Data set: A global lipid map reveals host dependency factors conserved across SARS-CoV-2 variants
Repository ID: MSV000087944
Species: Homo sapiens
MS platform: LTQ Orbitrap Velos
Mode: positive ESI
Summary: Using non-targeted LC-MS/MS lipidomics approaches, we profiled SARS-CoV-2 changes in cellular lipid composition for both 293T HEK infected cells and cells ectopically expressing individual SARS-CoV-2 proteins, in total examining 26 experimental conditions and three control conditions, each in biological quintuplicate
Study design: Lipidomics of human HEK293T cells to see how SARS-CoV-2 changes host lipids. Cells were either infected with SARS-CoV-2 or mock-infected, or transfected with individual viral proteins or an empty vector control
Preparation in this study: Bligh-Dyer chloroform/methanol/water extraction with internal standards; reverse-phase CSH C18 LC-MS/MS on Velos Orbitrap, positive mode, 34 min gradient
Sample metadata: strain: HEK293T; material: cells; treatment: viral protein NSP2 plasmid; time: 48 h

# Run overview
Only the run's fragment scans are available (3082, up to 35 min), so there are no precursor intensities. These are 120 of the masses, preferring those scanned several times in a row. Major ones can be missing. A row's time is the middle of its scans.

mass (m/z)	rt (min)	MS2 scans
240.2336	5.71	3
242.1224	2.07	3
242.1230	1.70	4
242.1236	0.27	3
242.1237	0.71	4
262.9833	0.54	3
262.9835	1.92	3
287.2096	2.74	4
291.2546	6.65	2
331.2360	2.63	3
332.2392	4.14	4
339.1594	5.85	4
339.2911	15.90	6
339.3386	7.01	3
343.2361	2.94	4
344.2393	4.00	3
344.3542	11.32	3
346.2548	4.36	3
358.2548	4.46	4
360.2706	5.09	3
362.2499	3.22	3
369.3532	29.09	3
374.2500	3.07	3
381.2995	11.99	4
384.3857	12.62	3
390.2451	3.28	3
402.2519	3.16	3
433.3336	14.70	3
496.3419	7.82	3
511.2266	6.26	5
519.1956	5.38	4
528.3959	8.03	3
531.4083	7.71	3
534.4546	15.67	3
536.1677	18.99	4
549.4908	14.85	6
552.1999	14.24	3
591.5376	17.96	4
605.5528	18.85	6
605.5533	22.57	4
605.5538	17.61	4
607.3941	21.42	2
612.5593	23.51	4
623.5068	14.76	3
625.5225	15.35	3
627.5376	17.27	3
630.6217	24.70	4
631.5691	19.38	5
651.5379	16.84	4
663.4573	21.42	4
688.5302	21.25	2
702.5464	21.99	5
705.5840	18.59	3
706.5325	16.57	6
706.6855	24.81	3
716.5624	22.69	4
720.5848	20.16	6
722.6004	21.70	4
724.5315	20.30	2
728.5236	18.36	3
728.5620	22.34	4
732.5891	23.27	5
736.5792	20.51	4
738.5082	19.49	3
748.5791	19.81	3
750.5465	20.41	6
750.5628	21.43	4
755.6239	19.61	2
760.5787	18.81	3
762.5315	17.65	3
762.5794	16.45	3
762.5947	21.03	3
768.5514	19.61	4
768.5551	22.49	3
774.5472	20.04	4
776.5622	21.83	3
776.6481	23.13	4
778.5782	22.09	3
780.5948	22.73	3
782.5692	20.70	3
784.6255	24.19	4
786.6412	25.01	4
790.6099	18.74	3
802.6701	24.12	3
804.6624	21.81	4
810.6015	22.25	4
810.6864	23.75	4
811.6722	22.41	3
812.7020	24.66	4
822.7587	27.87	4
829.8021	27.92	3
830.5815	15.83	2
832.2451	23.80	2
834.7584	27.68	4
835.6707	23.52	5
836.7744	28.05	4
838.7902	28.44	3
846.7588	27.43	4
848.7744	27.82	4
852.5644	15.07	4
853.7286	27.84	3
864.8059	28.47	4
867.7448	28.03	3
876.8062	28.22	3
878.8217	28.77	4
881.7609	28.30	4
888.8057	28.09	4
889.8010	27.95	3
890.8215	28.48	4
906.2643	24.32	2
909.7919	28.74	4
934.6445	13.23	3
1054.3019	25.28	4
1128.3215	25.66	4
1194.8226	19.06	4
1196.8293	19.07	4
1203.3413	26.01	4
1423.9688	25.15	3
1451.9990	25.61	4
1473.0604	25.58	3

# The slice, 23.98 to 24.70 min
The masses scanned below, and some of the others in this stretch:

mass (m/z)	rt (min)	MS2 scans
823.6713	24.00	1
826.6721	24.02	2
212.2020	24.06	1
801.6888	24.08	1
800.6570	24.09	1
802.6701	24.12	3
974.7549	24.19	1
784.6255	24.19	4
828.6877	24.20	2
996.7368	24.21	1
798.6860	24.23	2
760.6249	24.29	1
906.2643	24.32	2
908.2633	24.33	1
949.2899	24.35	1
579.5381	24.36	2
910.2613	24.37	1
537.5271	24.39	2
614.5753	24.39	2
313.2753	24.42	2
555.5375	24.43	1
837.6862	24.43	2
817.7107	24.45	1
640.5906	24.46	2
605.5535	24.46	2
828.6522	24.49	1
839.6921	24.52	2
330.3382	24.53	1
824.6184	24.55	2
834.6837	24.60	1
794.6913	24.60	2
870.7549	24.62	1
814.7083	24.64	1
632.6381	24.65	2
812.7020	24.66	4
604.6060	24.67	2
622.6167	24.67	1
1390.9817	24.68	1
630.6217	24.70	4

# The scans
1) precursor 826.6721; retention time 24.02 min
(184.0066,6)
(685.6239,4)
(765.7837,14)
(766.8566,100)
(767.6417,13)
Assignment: Best ion formula, uncertain: C48H93NO7P+. A better scan would help confirm this. Much of the strong signal is not assigned to this ion.

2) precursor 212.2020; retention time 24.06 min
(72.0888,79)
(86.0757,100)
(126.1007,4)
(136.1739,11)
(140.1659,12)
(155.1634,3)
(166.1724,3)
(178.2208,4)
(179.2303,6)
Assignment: Best ion formula, uncertain: C13H26NO+. Much of the strong signal is not assigned to this ion.

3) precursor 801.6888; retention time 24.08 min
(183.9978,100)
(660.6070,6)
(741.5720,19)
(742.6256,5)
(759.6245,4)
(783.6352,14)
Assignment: Best ion formula, uncertain: C46H94N2O6P+. A better scan would help confirm this. Much of the strong signal is not assigned to this ion.

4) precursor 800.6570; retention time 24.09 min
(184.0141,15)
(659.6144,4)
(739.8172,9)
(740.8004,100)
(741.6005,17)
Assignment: Best ion formula, uncertain: C46H91NO7P+. A better scan would help confirm this. Much of the strong signal is not assigned to this ion.

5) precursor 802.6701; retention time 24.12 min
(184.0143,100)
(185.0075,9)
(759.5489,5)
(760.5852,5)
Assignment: The ion is C46H93NO7P+. (p = 0.95) Class: Glycerophospholipids. A better scan would help confirm this.

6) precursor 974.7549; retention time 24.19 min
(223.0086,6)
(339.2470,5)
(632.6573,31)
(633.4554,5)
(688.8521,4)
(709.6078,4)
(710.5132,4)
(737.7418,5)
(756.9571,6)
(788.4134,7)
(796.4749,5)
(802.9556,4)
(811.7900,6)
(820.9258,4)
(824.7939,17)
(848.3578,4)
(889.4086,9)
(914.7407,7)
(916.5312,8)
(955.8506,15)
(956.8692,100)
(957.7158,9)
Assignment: Best ion formula, uncertain: C54H104NO13+. A better scan would help confirm this. Much of the strong signal is not assigned to this ion.

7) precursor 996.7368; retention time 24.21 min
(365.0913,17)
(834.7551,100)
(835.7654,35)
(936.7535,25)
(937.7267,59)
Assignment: Best ion formula, uncertain: C54H103NNaO13+. A better scan would help confirm this. (p = 0.72).
Peak assignments:
- 834.7551 C50H101NNaO6+

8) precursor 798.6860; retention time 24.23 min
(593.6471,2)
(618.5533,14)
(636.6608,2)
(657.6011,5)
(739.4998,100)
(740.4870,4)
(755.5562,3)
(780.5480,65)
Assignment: Best ion formula, uncertain: C47H92NO8+. A better scan would help confirm this. Much of the strong signal is not assigned to this ion.

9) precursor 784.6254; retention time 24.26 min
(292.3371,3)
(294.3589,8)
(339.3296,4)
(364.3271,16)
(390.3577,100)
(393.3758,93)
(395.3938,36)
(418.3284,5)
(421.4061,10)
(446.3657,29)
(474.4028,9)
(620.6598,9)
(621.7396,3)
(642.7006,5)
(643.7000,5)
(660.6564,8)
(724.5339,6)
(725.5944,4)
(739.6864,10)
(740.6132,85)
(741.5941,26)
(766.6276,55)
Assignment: The ion is C45H87NO7P+. A better scan would help confirm this.

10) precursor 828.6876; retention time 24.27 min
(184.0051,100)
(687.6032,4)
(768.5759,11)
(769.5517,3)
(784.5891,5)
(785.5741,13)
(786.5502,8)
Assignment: Best ion formula, uncertain: C48H95NO7P+. A better scan would help confirm this.

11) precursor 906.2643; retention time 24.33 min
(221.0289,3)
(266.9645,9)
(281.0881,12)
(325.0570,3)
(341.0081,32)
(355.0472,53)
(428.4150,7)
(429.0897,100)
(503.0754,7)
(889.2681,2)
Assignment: Likely siloxane background ion. A better scan would help confirm this. (p = 0.93)

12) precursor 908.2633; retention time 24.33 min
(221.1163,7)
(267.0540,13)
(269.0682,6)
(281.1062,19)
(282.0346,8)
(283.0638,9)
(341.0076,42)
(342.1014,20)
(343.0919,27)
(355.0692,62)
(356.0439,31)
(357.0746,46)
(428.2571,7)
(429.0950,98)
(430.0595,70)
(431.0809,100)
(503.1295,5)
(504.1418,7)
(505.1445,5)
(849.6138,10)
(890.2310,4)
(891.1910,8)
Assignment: Likely siloxane background ion. A better scan would help confirm this. (p = 0.93)

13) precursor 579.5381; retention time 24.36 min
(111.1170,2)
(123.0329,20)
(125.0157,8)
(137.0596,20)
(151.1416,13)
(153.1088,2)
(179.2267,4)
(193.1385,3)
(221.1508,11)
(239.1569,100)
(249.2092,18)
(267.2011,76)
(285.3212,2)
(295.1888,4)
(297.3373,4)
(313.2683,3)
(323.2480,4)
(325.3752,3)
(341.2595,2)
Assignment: The ion is C37H71O4+. A better scan would help confirm this. Much of the strong signal is not assigned to this ion.

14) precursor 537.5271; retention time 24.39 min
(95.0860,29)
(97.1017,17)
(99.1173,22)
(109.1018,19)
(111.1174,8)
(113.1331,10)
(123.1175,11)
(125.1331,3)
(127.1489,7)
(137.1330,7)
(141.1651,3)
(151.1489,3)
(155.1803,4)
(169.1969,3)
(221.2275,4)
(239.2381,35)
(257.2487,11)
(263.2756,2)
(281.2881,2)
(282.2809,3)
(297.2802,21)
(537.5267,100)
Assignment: Tentative formulas, best first: C35H69O3+ 0.88. The first would be C35H68O3 as [M+H]+. If C35H69O3+: assigned ions: 297.2802 C19H37O2+, 263.2756 C19H35+, 257.2487 C16H33O2+, 239.2381 C16H31O+, 221.2275 C16H29+, 169.1969 C12H25+, 155.1803 C11H23+, 151.1489 C11H19+, 141.1651 C10H21+, 137.1330 C10H17+, 127.1489 C9H19+, 125.1331 C9H17+, 123.1175 C9H15+, 113.1331 C8H17+, 111.1174 C8H15+, 109.1018 C8H13+, 99.1173 C7H15+, 97.1017 C7H13+, 95.0860 C7H11+. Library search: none.

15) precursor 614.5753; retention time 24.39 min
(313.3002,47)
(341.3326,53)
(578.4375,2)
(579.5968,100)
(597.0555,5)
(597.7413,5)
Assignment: Best ion formula, uncertain: C37H76NO5+. A better scan would help confirm this. Much of the strong signal is not assigned to this ion.

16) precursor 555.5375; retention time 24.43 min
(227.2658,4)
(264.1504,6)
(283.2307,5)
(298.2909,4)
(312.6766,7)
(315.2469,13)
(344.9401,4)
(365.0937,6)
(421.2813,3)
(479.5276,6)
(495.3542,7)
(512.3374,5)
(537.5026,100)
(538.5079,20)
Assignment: Best ion formula, uncertain: C35H71O4+. This ion alone may not settle the call. Much of the strong signal is not assigned to this ion.

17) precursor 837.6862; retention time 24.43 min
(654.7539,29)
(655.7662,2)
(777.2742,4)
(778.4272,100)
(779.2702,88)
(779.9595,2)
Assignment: The ion is C47H95N2NaO6P+. A better scan would help confirm this. Much of the strong signal is not assigned to this ion.

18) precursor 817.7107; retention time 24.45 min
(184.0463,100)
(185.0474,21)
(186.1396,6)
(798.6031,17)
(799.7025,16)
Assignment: Best ion formula, uncertain: C55H93O4+. Much of the strong signal is not assigned to this ion.

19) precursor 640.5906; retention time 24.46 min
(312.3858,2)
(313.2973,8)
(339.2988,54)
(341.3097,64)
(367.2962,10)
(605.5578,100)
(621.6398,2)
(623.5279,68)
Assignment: The ion is C39H78NO5+. A better scan would help confirm this.

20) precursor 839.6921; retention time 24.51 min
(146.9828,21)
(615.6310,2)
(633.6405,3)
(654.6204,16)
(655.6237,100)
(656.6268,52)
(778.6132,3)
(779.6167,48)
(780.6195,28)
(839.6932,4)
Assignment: Best ion formula, uncertain: C47H95N2NaO6P+. The selected precursor is its M+2 isotope peak. (p = 0.51)

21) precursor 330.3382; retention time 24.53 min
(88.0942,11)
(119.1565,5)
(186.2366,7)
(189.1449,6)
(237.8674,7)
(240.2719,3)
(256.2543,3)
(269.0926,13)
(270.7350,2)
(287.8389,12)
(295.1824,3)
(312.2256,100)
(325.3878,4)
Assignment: Best ion formula, uncertain: C20H44NO2+. Much of the strong signal is not assigned to this ion.

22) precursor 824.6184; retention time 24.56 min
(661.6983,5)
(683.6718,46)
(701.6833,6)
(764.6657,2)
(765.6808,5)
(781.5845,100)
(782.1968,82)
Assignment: The ion is C45H88NNaO8P+. A better scan would help confirm this. Much of the strong signal is not assigned to this ion.

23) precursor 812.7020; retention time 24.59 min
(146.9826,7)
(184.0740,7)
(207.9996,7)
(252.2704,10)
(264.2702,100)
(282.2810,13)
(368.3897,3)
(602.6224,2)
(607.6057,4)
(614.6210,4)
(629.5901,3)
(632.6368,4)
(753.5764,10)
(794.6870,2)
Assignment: The fragments point to hexosylceramide: HexCer 18:1;O2/24:0, C48H93NO8, [M+H]+.
Peak assignments:
- 252.2704 C17H34N+
- 264.2702 C18H34N+
- 282.2810 C18H36NO+
- 607.6057 C40H79O3+
- 632.6368 C42H82NO2+

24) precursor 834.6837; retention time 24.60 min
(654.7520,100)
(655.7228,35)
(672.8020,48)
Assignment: Elutes with scan 23, and the two masses fit one molecule, C48H93NO8, as [M+H]+ there and [M+Na]+ here. So this ion is probably C48H93NNaO8+.

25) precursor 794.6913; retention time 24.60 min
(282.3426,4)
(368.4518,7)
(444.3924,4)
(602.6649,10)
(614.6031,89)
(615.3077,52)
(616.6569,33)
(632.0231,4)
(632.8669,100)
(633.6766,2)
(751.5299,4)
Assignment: Elutes with scan 23, and together they fit one molecule, C48H93NO8, as [M+H]+ there and [M+H-H2O]+ here. So this ion is probably C48H92NO7+.

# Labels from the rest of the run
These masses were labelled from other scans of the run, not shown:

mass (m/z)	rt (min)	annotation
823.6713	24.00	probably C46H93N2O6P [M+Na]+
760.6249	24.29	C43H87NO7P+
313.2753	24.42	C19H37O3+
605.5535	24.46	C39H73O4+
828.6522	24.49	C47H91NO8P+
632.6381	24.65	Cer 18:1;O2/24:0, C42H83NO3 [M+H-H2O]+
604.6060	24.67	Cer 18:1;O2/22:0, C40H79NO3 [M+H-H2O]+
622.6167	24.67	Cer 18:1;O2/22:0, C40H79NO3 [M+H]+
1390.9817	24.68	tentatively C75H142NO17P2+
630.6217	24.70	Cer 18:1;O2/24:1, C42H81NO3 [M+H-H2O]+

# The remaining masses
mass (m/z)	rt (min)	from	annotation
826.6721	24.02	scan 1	tentatively C48H93NO7P+ (the spectrum may be mixed)
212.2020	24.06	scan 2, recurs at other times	tentatively C13H26NO+ (the spectrum may be mixed) (perhaps background, or a peak's tail)
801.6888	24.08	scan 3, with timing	probably [M+H]+ of the molecule that gives 823.6713 (C46H93N2O6P)
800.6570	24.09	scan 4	tentatively C46H91NO7P+ (the spectrum may be mixed)
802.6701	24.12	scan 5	probably C46H93NO7P+
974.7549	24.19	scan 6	tentatively C54H104NO13+ (the spectrum may be mixed)
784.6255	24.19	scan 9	probably C45H87NO7P+
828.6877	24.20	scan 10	tentatively C48H95NO7P+
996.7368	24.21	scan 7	tentatively C54H103NNaO13+
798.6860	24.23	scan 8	tentatively C47H92NO8+ (the spectrum may be mixed)
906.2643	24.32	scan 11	probably a siloxane background ion
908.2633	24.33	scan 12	probably a siloxane background ion
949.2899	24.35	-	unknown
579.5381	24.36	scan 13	probably C37H71O4+ (the spectrum may be mixed)
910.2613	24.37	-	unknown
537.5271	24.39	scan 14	unknown
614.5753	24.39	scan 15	tentatively C37H76NO5+ (the spectrum may be mixed)
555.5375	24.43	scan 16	tentatively C35H71O4+ (the spectrum may be mixed)
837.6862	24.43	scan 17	probably C47H95N2NaO6P+ (the spectrum may be mixed)
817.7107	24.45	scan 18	tentatively C55H93O4+ (the spectrum may be mixed)
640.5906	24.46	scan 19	probably C39H78NO5+
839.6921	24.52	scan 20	perhaps an isotope peak of C47H95N2NaO6P+
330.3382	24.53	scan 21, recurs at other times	tentatively C20H44NO2+ (the spectrum may be mixed) (perhaps background, or a peak's tail)
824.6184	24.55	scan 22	probably C45H88NNaO8P+ (the spectrum may be mixed)
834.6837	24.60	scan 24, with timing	probably [M+Na]+ of the molecule that gives 812.7020 (HexCer 18:1;O2/24:0)
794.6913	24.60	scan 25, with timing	probably [M+H-H2O]+ of the molecule that gives 812.7020 (HexCer 18:1;O2/24:0)
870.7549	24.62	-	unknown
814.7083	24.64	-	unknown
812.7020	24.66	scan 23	HexCer 18:1;O2/24:0, C48H93NO8 [M+H]+

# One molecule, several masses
- At 24.00 min, 2 masses probably come from one molecule, C46H93N2O6P: 823.6713 [M+Na]+ and 801.6888 [M+H]+.
- At 24.66 min, 3 masses probably come from one molecule, HexCer 18:1;O2/24:0 (C48H93NO8): 812.7020 [M+H]+, 834.6837 [M+Na]+ and 794.6913 [M+H-H2O]+.